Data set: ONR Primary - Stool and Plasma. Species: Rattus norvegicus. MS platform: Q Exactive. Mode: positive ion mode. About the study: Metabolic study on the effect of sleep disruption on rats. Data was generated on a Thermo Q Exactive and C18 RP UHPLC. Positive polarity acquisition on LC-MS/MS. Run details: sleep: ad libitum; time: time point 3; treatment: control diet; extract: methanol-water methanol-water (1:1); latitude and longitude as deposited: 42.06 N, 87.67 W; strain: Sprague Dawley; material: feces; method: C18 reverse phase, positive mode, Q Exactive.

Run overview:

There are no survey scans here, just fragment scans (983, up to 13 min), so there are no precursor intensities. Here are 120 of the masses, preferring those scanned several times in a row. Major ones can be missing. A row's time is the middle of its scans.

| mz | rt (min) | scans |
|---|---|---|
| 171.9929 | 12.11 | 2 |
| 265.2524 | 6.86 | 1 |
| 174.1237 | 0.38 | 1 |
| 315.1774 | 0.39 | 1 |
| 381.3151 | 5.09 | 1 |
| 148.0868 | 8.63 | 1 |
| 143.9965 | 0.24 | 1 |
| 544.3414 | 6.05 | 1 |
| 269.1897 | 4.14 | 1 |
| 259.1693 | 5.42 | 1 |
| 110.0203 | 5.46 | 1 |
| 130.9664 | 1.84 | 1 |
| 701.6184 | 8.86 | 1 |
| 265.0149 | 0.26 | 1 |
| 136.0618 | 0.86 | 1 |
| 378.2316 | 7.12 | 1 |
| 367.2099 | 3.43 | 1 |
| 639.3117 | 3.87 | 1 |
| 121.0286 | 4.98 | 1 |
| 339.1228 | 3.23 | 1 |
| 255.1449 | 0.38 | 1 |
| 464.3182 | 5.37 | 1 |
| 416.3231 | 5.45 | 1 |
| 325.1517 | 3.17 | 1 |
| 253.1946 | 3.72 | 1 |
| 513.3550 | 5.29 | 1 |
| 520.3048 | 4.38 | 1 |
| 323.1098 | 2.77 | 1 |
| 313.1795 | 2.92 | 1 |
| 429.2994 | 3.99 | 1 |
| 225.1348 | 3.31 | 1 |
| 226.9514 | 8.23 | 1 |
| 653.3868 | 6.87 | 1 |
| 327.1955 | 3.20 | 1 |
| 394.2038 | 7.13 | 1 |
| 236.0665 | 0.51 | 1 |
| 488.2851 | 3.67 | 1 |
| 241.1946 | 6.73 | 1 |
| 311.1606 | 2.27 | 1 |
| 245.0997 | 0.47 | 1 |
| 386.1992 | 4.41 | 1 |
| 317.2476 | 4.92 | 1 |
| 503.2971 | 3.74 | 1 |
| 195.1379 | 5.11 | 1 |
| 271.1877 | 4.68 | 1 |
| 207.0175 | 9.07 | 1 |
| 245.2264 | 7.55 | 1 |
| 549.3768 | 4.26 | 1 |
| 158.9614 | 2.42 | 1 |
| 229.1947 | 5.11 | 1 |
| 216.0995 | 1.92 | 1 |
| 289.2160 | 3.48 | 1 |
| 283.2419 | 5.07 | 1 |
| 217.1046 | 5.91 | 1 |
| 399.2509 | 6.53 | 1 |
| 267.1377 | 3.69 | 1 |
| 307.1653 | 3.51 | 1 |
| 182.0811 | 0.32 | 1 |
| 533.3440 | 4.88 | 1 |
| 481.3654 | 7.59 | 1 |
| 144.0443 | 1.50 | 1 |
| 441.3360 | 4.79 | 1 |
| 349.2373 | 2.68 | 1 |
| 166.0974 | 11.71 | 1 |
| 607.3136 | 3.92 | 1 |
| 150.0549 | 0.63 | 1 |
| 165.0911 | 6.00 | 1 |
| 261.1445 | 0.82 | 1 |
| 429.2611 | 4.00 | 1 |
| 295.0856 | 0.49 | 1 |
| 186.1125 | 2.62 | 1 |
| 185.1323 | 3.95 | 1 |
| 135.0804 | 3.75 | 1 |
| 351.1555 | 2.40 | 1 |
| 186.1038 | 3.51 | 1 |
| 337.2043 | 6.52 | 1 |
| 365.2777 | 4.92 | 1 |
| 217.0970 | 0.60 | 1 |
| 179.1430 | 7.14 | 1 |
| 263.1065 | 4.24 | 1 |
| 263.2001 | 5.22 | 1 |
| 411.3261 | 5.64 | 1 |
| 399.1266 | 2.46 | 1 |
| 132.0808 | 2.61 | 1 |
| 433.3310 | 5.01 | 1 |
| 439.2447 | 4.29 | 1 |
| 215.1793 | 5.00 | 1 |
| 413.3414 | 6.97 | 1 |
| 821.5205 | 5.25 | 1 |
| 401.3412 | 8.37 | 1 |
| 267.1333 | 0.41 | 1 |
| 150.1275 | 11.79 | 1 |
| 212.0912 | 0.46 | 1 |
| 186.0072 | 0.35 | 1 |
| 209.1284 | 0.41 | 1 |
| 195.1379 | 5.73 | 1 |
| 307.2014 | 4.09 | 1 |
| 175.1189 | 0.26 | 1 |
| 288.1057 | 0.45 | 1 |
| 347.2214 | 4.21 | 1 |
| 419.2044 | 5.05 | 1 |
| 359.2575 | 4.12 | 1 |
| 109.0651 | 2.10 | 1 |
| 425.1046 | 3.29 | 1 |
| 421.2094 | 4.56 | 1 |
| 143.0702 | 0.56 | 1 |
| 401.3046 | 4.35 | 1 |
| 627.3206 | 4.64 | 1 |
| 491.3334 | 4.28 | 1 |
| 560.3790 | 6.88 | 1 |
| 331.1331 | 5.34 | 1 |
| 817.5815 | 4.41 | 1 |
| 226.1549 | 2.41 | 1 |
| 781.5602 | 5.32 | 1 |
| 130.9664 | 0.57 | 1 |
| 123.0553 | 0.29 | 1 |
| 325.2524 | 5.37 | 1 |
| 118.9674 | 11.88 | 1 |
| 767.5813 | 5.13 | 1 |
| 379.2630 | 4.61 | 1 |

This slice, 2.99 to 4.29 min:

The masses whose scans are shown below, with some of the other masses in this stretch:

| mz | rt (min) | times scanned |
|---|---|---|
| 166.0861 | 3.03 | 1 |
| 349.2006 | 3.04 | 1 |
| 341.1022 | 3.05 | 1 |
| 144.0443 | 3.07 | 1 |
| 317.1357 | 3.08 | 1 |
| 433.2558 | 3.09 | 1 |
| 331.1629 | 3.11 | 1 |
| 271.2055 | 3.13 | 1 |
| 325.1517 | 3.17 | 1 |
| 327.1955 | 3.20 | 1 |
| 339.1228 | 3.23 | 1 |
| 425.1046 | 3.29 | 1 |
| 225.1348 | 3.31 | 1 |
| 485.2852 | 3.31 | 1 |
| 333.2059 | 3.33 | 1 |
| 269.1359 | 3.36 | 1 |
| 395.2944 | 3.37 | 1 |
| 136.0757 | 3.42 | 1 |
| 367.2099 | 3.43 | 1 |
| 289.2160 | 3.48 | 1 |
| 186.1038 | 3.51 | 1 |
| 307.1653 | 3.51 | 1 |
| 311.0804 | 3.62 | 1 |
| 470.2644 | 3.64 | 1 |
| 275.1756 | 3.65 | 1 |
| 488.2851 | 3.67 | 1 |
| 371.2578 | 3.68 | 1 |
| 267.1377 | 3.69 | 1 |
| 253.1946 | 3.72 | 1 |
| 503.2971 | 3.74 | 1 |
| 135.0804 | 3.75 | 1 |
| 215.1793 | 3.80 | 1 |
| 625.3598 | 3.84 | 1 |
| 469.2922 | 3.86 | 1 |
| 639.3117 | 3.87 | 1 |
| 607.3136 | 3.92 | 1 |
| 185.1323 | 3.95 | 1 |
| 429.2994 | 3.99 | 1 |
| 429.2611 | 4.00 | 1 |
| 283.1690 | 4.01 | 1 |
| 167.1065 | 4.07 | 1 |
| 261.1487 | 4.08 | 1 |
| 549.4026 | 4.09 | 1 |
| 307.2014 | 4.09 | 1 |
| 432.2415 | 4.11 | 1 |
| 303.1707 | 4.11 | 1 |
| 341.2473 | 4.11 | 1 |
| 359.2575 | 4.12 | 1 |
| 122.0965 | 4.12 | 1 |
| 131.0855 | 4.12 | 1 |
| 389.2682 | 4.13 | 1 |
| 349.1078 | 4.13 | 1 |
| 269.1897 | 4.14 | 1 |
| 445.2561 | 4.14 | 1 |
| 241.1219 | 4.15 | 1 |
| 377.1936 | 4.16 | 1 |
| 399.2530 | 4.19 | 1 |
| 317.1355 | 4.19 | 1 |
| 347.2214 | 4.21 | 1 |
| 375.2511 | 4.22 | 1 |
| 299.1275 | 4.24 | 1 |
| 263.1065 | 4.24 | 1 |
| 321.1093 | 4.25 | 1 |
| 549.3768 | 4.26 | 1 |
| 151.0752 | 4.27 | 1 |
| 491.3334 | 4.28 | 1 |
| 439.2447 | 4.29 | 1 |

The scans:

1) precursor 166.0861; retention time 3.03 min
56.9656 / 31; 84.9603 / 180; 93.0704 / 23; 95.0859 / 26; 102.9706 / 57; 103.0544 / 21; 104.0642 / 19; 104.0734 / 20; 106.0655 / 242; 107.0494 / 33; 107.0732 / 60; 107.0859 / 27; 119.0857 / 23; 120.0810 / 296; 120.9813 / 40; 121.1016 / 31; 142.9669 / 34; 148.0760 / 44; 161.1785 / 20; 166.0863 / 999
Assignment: C9H12NO2+; most likely C9H11NO2 as [M+H]+. No structure assigned.
Ranked candidates for C9H11NO2 [M+H]+: 3-(4-Aminophenyl)propionic acid, Nc1ccc(CCC(=O)O)cc1 (0.36); 3-(3-aminophenyl)propanoic acid, Nc1cccc(CCC(=O)O)c1 (0.03); something else (0.61)
Assigned peaks: 93.0704 = C7H9+; 95.0859 = C7H11+; 103.0544 = C8H7+; 106.0655 = C7H8N+; 107.0494 = C7H7O+; 107.0732 = C7H9N+•; 107.0859 = C8H11+; 120.0810 = C8H10N+; 148.0760 = C9H10NO+; 166.0863 = precursor

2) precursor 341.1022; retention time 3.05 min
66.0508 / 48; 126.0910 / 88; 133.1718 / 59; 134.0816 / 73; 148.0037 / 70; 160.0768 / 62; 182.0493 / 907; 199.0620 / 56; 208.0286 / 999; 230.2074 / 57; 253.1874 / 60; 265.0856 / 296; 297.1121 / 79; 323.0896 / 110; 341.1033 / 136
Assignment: Composition C19H17O6+; not identified further. This scan alone may not settle the call. Much of the strong signal is not assigned to this ion.

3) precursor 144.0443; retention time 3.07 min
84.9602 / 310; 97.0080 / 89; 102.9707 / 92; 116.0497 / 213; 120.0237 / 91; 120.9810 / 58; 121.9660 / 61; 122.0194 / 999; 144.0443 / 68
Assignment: Ion formula probably C9H6NO+. This scan alone may not settle the call. Much of the strong signal is not assigned to this ion.

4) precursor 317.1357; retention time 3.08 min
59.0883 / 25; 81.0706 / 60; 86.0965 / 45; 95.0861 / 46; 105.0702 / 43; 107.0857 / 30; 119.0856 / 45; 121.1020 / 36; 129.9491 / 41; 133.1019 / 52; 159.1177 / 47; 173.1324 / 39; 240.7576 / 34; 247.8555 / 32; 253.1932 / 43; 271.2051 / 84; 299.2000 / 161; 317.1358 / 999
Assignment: Fragments with one fitting formula: 173.1324 C13H17+, 119.0856 C9H11+, 107.0857 C8H11+, 105.0702 C8H9+, 95.0861 C7H11+, 86.0965 C5H12N+.

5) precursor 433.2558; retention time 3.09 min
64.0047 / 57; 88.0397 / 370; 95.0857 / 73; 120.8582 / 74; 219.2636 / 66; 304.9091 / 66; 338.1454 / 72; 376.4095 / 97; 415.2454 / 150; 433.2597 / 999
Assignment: Neutral losses: H2O to 415.2454. Fragments with one fitting formula: 95.0857 C7H11+, 88.0397 C3H6NO2+.

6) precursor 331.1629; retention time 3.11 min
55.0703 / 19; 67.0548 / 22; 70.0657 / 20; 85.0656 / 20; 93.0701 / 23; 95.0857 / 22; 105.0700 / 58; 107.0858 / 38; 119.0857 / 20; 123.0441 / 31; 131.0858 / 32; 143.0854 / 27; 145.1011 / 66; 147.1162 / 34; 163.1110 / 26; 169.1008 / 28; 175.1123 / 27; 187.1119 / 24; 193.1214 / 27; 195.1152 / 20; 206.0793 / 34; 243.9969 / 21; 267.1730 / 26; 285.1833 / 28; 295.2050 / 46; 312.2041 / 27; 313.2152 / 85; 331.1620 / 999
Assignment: Fragments with one fitting formula: 145.1011 C11H13+, 143.0854 C11H11+, 131.0858 C10H11+, 123.0441 C7H7O2+, 119.0857 C9H11+, 107.0858 C8H11+, 105.0700 C8H9+, 95.0857 C7H11+, 93.0701 C7H9+, 70.0657 C4H8N+, 67.0548 C5H7+.

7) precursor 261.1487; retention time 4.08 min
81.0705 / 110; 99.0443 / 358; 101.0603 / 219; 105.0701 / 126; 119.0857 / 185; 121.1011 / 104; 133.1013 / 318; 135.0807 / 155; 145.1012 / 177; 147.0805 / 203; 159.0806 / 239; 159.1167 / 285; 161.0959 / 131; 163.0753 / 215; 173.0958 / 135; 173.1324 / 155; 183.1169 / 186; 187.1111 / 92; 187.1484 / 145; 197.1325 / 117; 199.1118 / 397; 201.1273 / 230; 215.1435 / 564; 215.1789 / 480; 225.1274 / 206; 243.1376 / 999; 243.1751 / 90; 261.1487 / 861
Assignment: C16H21O3+; most likely C16H20O3 as [M+H]+. No structure assigned.
Ranked candidates: CC(O)C=CC1C=CC(=O)C1=CCCCCCC(=O)O as [M+H-H2O]+ (0.05); CC=CCC1C=CC(=O)C1=CCC1CCCC(=O)O1 as [M+H]+ (0.05); something else (0.90)
Assigned peaks: 81.0705 = C6H9+; 99.0443 = C5H7O2+; 101.0603 = C5H9O2+; 105.0701 = C8H9+; 119.0857 = C9H11+; 121.1011 = C9H13+; 133.1013 = C10H13+; 135.0807 = C9H11O+; 145.1012 = C11H13+; 147.0805 = C10H11O+; 159.0806 = C11H11O+; 159.1167 = C12H15+; 161.0959 = C11H13O+; 163.0753 = C10H11O2+; 173.0958 = C12H13O+; 173.1324 = C13H17+; 183.1169 = C14H15+; 187.1111 = C13H15O+; 187.1484 = C14H19+; 197.1325 = C15H17+; 199.1118 = C14H15O+; 201.1273 = C14H17O+; 215.1435 = C15H19O+; 225.1274 = C16H17O+; 243.1376 = C16H19O2+; 261.1487 = precursor

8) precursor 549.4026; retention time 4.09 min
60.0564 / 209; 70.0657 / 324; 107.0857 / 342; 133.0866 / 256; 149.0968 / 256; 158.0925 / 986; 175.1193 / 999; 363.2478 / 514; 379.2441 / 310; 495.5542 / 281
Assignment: Tentatively Arg-UDCA, CC(CCC(=O)NC(CCCNC(=N)N)C(=O)O)C1CCC2C3C(O)CC4CC(O)CCC4(C)C3CCC12C or a related isomer (C30H52N4O5, [M+H]+). Likely class: Steroids and steroid derivatives. This scan alone may not settle the call.
Ranked candidates for C30H52N4O5 [M+H]+: Arg-UDCA, CC(CCC(=O)NC(CCCNC(=N)N)C(=O)O)C1CCC2C3C(O)CC4CC(O)CCC4(C)C3CCC12C (0.13); Arg-DCA, CC(CCC(=O)NC(CCCNC(=N)N)C(=O)O)C1CCC2C3CCC4CC(O)CCC4(C)C3CC(O)C12C (0.05); something else (0.82)
Assigned peaks: 70.0657 = C4H8N+; 107.0857 = C8H11+; 149.0968 = C10H13O+; 158.0925 = C6H12N3O2+; 175.1193 = C6H15N4O2+

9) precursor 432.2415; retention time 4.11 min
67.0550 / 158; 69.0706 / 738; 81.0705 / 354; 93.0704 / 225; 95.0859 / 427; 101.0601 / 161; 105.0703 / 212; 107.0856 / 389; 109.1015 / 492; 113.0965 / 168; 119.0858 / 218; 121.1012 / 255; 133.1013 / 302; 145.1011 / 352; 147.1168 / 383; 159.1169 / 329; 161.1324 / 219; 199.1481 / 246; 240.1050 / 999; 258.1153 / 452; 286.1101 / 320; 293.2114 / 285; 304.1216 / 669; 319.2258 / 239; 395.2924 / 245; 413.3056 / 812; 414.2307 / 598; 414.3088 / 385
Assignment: Ion formula probably C21H38NO6S+.
Assigned peaks: 67.0550 = C5H7+; 69.0706 = C5H9+; 81.0705 = C6H9+; 93.0704 = C7H9+; 95.0859 = C7H11+; 101.0601 = C5H9O2+; 105.0703 = C8H9+; 107.0856 = C8H11+; 109.1015 = C8H13+; 113.0965 = C7H13O+; 119.0858 = C9H11+; 121.1012 = C9H13+; 133.1013 = C10H13+; 145.1011 = C11H13+; 147.1168 = C11H15+; 159.1169 = C12H15+; 161.1324 = C12H17+; 199.1481 = C15H19+; 240.1050 = C12H18NO2S+; 258.1153 = C12H20NO3S+; 293.2114 = C18H29O3+; 304.1216 = C13H22NO5S+; 414.2307 = C21H36NO5S+

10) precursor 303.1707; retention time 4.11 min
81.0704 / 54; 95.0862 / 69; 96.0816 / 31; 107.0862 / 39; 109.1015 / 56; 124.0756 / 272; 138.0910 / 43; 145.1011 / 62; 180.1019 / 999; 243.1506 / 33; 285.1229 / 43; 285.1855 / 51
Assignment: Ion formula probably C17H23N2O3+.
Assigned peaks: 81.0704 = C6H9+; 95.0862 = C7H11+; 109.1015 = C8H13+; 124.0756 = C7H10NO+; 138.0910 = C8H12NO+; 145.1011 = C11H13+; 180.1019 = C10H14NO2+

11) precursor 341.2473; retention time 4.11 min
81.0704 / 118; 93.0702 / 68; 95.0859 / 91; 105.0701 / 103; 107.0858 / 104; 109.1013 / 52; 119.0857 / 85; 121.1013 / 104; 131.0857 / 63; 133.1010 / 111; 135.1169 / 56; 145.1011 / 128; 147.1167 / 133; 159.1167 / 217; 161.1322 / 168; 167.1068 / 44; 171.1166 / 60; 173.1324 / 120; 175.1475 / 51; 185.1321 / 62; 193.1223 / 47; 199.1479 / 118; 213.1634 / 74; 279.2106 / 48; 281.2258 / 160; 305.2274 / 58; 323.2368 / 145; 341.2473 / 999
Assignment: C23H33O2+; most likely C23H36O4 as [M+H-2H2O]+. No structure assigned. Likely class: Steroids and steroid derivatives.
Ranked candidates for C23H36O4 [M+H-2H2O]+: CC(CC(=O)O)C1CCC2C3C=CC4CC(O)CCC4(C)C3CC(O)C12C (0.08); CC(CC(=O)O)C1C=CC2C3C(O)CC4CC(O)CCC4(C)C3CCC12C (in silico) (0.03); something else (0.89)
Assigned peaks: 81.0704 = C6H9+; 93.0702 = C7H9+; 95.0859 = C7H11+; 105.0701 = C8H9+; 107.0858 = C8H11+; 109.1013 = C8H13+; 119.0857 = C9H11+; 121.1013 = C9H13+; 131.0857 = C10H11+; 133.1010 = C10H13+; 135.1169 = C10H15+; 145.1011 = C11H13+; 147.1167 = C11H15+; 159.1167 = C12H15+; 161.1322 = C12H17+; 167.1068 = C10H15O2+; 171.1166 = C13H15+; 173.1324 = C13H17+; 175.1475 = C13H19+; 185.1321 = C14H17+; 193.1223 = C12H17O2+; 199.1479 = C15H19+; 213.1634 = C16H21+; 279.2106 = C21H27+; 305.2274 = C23H29+; 323.2368 = C23H31O+; 341.2473 = precursor

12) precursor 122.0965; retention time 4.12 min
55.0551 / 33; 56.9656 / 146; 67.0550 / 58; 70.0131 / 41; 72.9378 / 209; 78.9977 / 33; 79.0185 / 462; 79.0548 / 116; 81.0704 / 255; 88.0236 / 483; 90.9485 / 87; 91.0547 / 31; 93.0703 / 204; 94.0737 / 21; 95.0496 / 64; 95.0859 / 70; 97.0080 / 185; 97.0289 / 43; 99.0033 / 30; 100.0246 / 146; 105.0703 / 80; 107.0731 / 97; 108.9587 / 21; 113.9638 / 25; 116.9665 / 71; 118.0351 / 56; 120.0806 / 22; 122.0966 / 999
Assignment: Composition C8H12N+; not identified further.

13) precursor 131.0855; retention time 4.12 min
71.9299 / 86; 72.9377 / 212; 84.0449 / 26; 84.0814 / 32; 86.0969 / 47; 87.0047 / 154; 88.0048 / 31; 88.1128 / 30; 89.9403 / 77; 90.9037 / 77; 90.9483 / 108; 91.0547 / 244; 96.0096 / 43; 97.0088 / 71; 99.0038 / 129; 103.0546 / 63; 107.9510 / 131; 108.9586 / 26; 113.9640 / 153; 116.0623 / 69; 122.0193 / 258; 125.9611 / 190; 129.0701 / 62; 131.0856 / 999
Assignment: Neutral losses: C2H4 to 103.0546. Fragments with one fitting formula: 129.0701 C10H9+, 103.0546 C8H7+, 91.0547 C7H7+.

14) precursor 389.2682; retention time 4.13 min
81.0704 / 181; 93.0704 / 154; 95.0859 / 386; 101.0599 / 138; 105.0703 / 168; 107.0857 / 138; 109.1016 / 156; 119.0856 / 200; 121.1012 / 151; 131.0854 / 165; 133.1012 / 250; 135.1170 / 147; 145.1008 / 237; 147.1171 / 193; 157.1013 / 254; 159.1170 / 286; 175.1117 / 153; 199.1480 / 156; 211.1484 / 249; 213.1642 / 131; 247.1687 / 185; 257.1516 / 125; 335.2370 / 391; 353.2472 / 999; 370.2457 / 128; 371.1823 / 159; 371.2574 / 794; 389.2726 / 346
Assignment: C24H37O4+; most likely C24H40O6 as [M+H-2H2O]+. No structure assigned. Likely class: Steroids and steroid derivatives.
Ranked candidates: 3beta,7alpha,12alpha-Trihydroxychol-5-en-24-oic Acid, CC(CCC(=O)O)C1CCC2C3C(O)C=C4CC(O)CCC4(C)C3CC(O)C12C as [M+H-H2O]+ (0.11); CC(CCC(=O)O)C1CCC2C3C(O)C(O)C4CC(O)CCC4(C)C3CC(O)C12C as [M+H-2H2O]+ (0.05); CC(CCC(=O)O)C1CCC2C3C(=O)C(O)C4CC(O)CCC4(C)C3CCC12C as [M+H-H2O]+ (0.04); something else (0.80)
Assigned peaks: 81.0704 = C6H9+; 93.0704 = C7H9+; 95.0859 = C7H11+; 101.0599 = C5H9O2+; 105.0703 = C8H9+; 107.0857 = C8H11+; 109.1016 = C8H13+; 119.0856 = C9H11+; 121.1012 = C9H13+; 131.0854 = C10H11+; 133.1012 = C10H13+; 135.1170 = C10H15+; 145.1008 = C11H13+; 147.1171 = C11H15+; 157.1013 = C12H13+; 159.1170 = C12H15+; 175.1117 = C12H15O+; 199.1480 = C15H19+; 211.1484 = C16H19+; 213.1642 = C16H21+; 247.1687 = C16H23O2+; 335.2370 = C24H31O+; 353.2472 = C24H33O2+; 389.2726 = precursor

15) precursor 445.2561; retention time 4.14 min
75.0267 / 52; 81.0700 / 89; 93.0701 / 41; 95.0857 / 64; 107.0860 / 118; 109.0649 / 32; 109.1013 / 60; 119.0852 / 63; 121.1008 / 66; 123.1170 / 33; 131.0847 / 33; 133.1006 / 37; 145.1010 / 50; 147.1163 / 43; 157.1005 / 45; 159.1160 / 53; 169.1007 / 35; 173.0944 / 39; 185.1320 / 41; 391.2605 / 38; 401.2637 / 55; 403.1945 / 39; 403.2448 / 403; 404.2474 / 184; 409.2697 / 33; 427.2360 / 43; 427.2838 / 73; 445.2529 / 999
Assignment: Fragments with one fitting formula: 145.1010 C11H13+, 123.1170 C9H15+, 109.1013 C8H13+, 109.0649 C7H9O+, 107.0860 C8H11+, 95.0857 C7H11+, 93.0701 C7H9+, 81.0700 C6H9+.

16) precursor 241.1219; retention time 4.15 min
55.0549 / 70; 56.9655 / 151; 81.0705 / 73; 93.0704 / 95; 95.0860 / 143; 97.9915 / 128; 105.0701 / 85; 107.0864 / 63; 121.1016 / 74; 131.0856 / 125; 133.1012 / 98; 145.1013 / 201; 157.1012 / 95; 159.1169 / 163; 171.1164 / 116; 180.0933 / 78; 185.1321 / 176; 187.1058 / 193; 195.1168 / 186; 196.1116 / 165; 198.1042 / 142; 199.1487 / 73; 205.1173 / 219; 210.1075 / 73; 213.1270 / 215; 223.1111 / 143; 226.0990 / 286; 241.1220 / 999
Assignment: Ion formula probably C16H17O2+. This scan alone may not settle the call.
Assigned peaks: 55.0549 = C4H7+; 81.0705 = C6H9+; 93.0704 = C7H9+; 95.0860 = C7H11+; 105.0701 = C8H9+; 107.0864 = C8H11+; 121.1016 = C9H13+; 131.0856 = C10H11+; 133.1012 = C10H13+; 145.1013 = C11H13+; 157.1012 = C12H13+; 159.1169 = C12H15+; 171.1164 = C13H15+; 180.0933 = C14H12+•; 185.1321 = C14H17+; 195.1168 = C15H15+; 198.1042 = C14H14O+•; 213.1270 = C15H17O+; 223.1111 = C16H15O+; 226.0990 = C15H14O2+•; 241.1220 = precursor

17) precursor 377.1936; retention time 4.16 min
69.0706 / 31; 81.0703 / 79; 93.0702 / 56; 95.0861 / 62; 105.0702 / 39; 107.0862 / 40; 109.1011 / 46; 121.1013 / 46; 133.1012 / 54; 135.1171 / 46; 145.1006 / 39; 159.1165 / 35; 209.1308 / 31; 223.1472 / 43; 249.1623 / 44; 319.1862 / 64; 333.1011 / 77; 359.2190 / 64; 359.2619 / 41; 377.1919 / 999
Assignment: Ion formula probably C19H30NaO6+. This scan alone may not settle the call.
Assigned peaks: 69.0706 = C5H9+; 81.0703 = C6H9+; 93.0702 = C7H9+; 95.0861 = C7H11+; 105.0702 = C8H9+; 107.0862 = C8H11+; 109.1011 = C8H13+; 121.1013 = C9H13+; 133.1012 = C10H13+; 135.1171 = C10H15+; 145.1006 = C11H13+; 159.1165 = C12H15+; 377.1919 = precursor

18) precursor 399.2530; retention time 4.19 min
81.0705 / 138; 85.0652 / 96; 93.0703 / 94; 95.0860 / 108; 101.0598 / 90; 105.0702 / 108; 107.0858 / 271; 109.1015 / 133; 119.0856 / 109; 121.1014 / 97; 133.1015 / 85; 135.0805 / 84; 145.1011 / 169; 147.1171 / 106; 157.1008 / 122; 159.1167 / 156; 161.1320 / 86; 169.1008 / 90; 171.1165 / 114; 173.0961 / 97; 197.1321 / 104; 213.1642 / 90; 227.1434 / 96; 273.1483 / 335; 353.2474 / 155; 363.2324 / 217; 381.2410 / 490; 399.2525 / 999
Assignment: Composition C25H35O4+; not identified further. Likely class: Prenol lipids.
Assigned peaks: 81.0705 = C6H9+; 85.0652 = C5H9O+; 93.0703 = C7H9+; 95.0860 = C7H11+; 101.0598 = C5H9O2+; 105.0702 = C8H9+; 107.0858 = C8H11+; 109.1015 = C8H13+; 119.0856 = C9H11+; 121.1014 = C9H13+; 133.1015 = C10H13+; 135.0805 = C9H11O+; 145.1011 = C11H13+; 147.1171 = C11H15+; 157.1008 = C12H13+; 159.1167 = C12H15+; 161.1320 = C12H17+; 169.1008 = C13H13+; 171.1165 = C13H15+; 173.0961 = C12H13O+; 197.1321 = C15H17+; 213.1642 = C16H21+; 227.1434 = C16H19O+; 273.1483 = C17H21O3+; 353.2474 = C24H33O2+; 363.2324 = C25H31O2+; 399.2525 = precursor

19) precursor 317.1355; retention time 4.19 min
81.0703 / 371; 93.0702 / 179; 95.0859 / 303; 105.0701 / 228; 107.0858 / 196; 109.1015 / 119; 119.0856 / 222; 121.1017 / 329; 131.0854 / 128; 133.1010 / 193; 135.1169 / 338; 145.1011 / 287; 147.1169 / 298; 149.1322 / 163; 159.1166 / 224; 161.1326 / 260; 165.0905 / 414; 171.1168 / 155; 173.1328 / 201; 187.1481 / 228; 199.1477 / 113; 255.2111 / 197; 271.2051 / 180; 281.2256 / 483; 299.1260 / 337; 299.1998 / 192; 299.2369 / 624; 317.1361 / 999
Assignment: C16H22NaO5+; most likely C16H22O5 as [M+Na]+. No structure assigned.
Assigned peaks: 81.0703 = C6H9+; 93.0702 = C7H9+; 95.0859 = C7H11+; 105.0701 = C8H9+; 107.0858 = C8H11+; 109.1015 = C8H13+; 119.0856 = C9H11+; 121.1017 = C9H13+; 131.0854 = C10H11+; 133.1010 = C10H13+; 135.1169 = C10H15+; 145.1011 = C11H13+; 147.1169 = C11H15+; 149.1322 = C11H17+; 159.1166 = C12H15+; 161.1326 = C12H17+; 165.0905 = C10H13O2+; 171.1168 = C13H15+; 173.1328 = C13H17+; 187.1481 = C14H19+; 199.1477 = C15H19+; 299.1260 = C16H20NaO4+; 317.1361 = precursor

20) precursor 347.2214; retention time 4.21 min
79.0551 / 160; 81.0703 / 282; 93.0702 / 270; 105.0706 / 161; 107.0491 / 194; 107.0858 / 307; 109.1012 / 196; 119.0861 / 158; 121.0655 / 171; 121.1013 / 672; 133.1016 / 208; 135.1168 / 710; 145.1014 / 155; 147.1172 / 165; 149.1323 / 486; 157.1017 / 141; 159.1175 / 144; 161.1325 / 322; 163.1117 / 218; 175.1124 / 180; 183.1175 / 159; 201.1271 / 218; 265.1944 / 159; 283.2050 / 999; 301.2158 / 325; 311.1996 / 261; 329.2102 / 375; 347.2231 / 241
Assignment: C21H31O4+; most likely C21H30O4 as [M+H]+. No structure assigned.
Assigned peaks: 79.0551 = C6H7+; 81.0703 = C6H9+; 93.0702 = C7H9+; 105.0706 = C8H9+; 107.0491 = C7H7O+; 107.0858 = C8H11+; 109.1012 = C8H13+; 119.0861 = C9H11+; 121.0655 = C8H9O+; 121.1013 = C9H13+; 133.1016 = C10H13+; 135.1168 = C10H15+; 145.1014 = C11H13+; 147.1172 = C11H15+; 149.1323 = C11H17+; 157.1017 = C12H13+; 159.1175 = C12H15+; 161.1325 = C12H17+; 163.1117 = C11H15O+; 175.1124 = C12H15O+; 183.1175 = C14H15+; 201.1271 = C14H17O+; 301.2158 = C20H29O2+; 347.2231 = precursor

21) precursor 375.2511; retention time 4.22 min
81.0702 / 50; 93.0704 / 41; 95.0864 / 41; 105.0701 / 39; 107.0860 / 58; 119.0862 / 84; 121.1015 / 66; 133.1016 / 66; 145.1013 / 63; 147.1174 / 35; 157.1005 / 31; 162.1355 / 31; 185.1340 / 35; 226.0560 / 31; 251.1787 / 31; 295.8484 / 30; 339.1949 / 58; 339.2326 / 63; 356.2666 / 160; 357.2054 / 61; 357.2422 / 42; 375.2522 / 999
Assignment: Neutral losses: H2O to 357.2422. Fragments with one fitting formula: 147.1174 C11H15+, 145.1013 C11H13+, 133.1016 C10H13+, 121.1015 C9H13+, 119.0862 C9H11+, 107.0860 C8H11+, 105.0701 C8H9+, 93.0704 C7H9+, 81.0702 C6H9+.

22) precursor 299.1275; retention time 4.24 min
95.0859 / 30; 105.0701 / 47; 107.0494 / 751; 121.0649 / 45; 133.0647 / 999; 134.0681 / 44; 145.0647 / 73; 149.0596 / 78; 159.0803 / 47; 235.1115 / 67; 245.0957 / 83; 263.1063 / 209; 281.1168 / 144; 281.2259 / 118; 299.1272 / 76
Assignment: Level 2: Enterolactone | C18H18O4 | [M+H]+ | c1c(O)cccc1CC1COC(=O)C1Cc1cccc(O)c1.
Assigned peaks: 105.0701 = C8H9+; 107.0494 = C7H7O+; 121.0649 = C8H9O+; 133.0647 = C9H9O+; 145.0647 = C10H9O+; 149.0596 = C9H9O2+; 159.0803 = C11H11O+; 235.1115 = C17H15O+; 245.0957 = C18H13O+; 263.1063 = C18H15O2+; 281.1168 = C18H17O3+; 299.1272 = precursor

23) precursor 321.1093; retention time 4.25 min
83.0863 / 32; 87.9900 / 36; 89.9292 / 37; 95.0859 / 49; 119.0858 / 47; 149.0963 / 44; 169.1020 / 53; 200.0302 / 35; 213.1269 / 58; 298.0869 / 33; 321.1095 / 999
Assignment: Elutes with scan 22, and the two masses fit one molecule, C18H18O4, as [M+H]+ there and [M+Na]+ here. So this ion is probably C18H18NaO4+.
Ranked candidates for C18H18O4 [M+Na]+: metochalcone, COc1ccc(C=CC(=O)c2ccc(OC)cc2OC)cc1 (0.21); 3-(3,4-dimethoxyphenyl)-1-(4-methoxyphenyl)prop-2-en-1-one, COc1ccc(C(=O)C=Cc2ccc(OC)c(OC)c2)cc1 (0.03); something else (0.76)
Assigned peaks: 83.0863 = C6H11+; 95.0859 = C7H11+; 119.0858 = C9H11+; 149.0963 = C10H13O+; 169.1020 = C13H13+; 213.1269 = C15H17O+; 321.1095 = precursor

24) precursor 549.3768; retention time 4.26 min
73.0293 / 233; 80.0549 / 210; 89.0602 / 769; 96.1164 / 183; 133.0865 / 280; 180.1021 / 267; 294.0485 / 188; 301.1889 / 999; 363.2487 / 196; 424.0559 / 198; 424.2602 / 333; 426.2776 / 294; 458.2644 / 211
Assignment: Fragments with one fitting formula: 133.0865 C6H13O3+, 89.0602 C4H9O2+.

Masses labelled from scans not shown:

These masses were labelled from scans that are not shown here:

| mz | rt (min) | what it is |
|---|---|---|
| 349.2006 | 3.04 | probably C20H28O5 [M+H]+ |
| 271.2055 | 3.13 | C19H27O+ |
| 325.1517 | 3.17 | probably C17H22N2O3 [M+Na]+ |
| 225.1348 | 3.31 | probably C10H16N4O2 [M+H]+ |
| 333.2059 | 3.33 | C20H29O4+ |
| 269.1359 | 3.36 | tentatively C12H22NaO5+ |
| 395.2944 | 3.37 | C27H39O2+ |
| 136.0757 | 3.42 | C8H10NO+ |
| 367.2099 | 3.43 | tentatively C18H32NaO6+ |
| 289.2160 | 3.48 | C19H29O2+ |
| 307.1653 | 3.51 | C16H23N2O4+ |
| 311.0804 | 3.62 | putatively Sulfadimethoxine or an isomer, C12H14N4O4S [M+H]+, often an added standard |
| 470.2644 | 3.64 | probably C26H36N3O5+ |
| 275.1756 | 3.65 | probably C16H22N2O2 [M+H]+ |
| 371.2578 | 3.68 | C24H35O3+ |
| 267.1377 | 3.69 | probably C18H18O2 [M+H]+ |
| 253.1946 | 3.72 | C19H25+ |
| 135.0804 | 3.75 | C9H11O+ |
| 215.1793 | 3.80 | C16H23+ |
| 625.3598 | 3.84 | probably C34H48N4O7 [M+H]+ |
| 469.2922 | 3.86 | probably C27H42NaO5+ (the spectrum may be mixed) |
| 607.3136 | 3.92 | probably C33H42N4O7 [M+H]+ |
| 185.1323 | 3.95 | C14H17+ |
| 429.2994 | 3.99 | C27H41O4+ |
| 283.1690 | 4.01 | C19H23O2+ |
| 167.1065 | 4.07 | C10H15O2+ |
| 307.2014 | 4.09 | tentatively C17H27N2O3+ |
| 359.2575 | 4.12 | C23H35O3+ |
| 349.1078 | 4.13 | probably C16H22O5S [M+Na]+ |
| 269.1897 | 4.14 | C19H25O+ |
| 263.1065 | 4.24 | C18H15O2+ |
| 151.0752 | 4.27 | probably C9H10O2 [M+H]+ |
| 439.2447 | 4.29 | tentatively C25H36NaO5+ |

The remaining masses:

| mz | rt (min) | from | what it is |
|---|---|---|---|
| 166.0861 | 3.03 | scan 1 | probably C9H11NO2 [M+H]+ |
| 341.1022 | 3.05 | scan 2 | probably C19H17O6+ (the spectrum may be mixed) |
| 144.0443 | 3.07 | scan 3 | tentatively C9H6NO+ (the spectrum may be mixed) |
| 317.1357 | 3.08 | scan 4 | unknown |
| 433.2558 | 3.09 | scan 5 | unknown |
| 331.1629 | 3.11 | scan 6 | unknown |
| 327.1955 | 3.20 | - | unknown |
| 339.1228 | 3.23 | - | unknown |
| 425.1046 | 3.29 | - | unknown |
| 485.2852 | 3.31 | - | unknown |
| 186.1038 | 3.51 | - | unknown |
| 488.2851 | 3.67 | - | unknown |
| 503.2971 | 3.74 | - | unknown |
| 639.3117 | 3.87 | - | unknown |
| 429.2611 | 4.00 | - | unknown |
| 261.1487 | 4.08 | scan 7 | probably C16H20O3 [M+H]+ |
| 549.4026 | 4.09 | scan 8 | tentatively Arg-UDCA or an isomer, C30H52N4O5 [M+H]+ |
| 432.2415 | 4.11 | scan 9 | tentatively C21H38NO6S+ |
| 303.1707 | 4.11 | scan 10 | tentatively C17H23N2O3+ |
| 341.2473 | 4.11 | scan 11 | probably C23H36O4 [M+H-2H2O]+ |
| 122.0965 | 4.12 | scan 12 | probably C8H12N+ |
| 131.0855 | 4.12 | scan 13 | unknown |
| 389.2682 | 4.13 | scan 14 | probably C24H40O6 [M+H-2H2O]+ |
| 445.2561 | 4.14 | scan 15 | unknown |
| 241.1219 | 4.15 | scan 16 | tentatively C16H17O2+ |
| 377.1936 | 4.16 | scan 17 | tentatively C19H30NaO6+ |
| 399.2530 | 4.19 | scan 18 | C25H35O4+ |
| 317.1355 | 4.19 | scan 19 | probably C16H22O5 [M+Na]+ |
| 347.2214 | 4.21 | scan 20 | probably C21H30O4 [M+H]+ |
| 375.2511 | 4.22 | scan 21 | unknown |
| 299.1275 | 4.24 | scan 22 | putatively Enterolactone, C18H18O4 [M+H]+ |
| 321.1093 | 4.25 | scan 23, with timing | probably [M+Na]+ of the molecule that gives 299.1275 (putatively Enterolactone) |
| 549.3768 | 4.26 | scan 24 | unknown |
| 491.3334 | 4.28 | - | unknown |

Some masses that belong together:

- At 4.24 min, 2 masses probably come from one molecule, putatively Enterolactone (C18H18O4): 299.1275 [M+H]+ and 321.1093 [M+Na]+.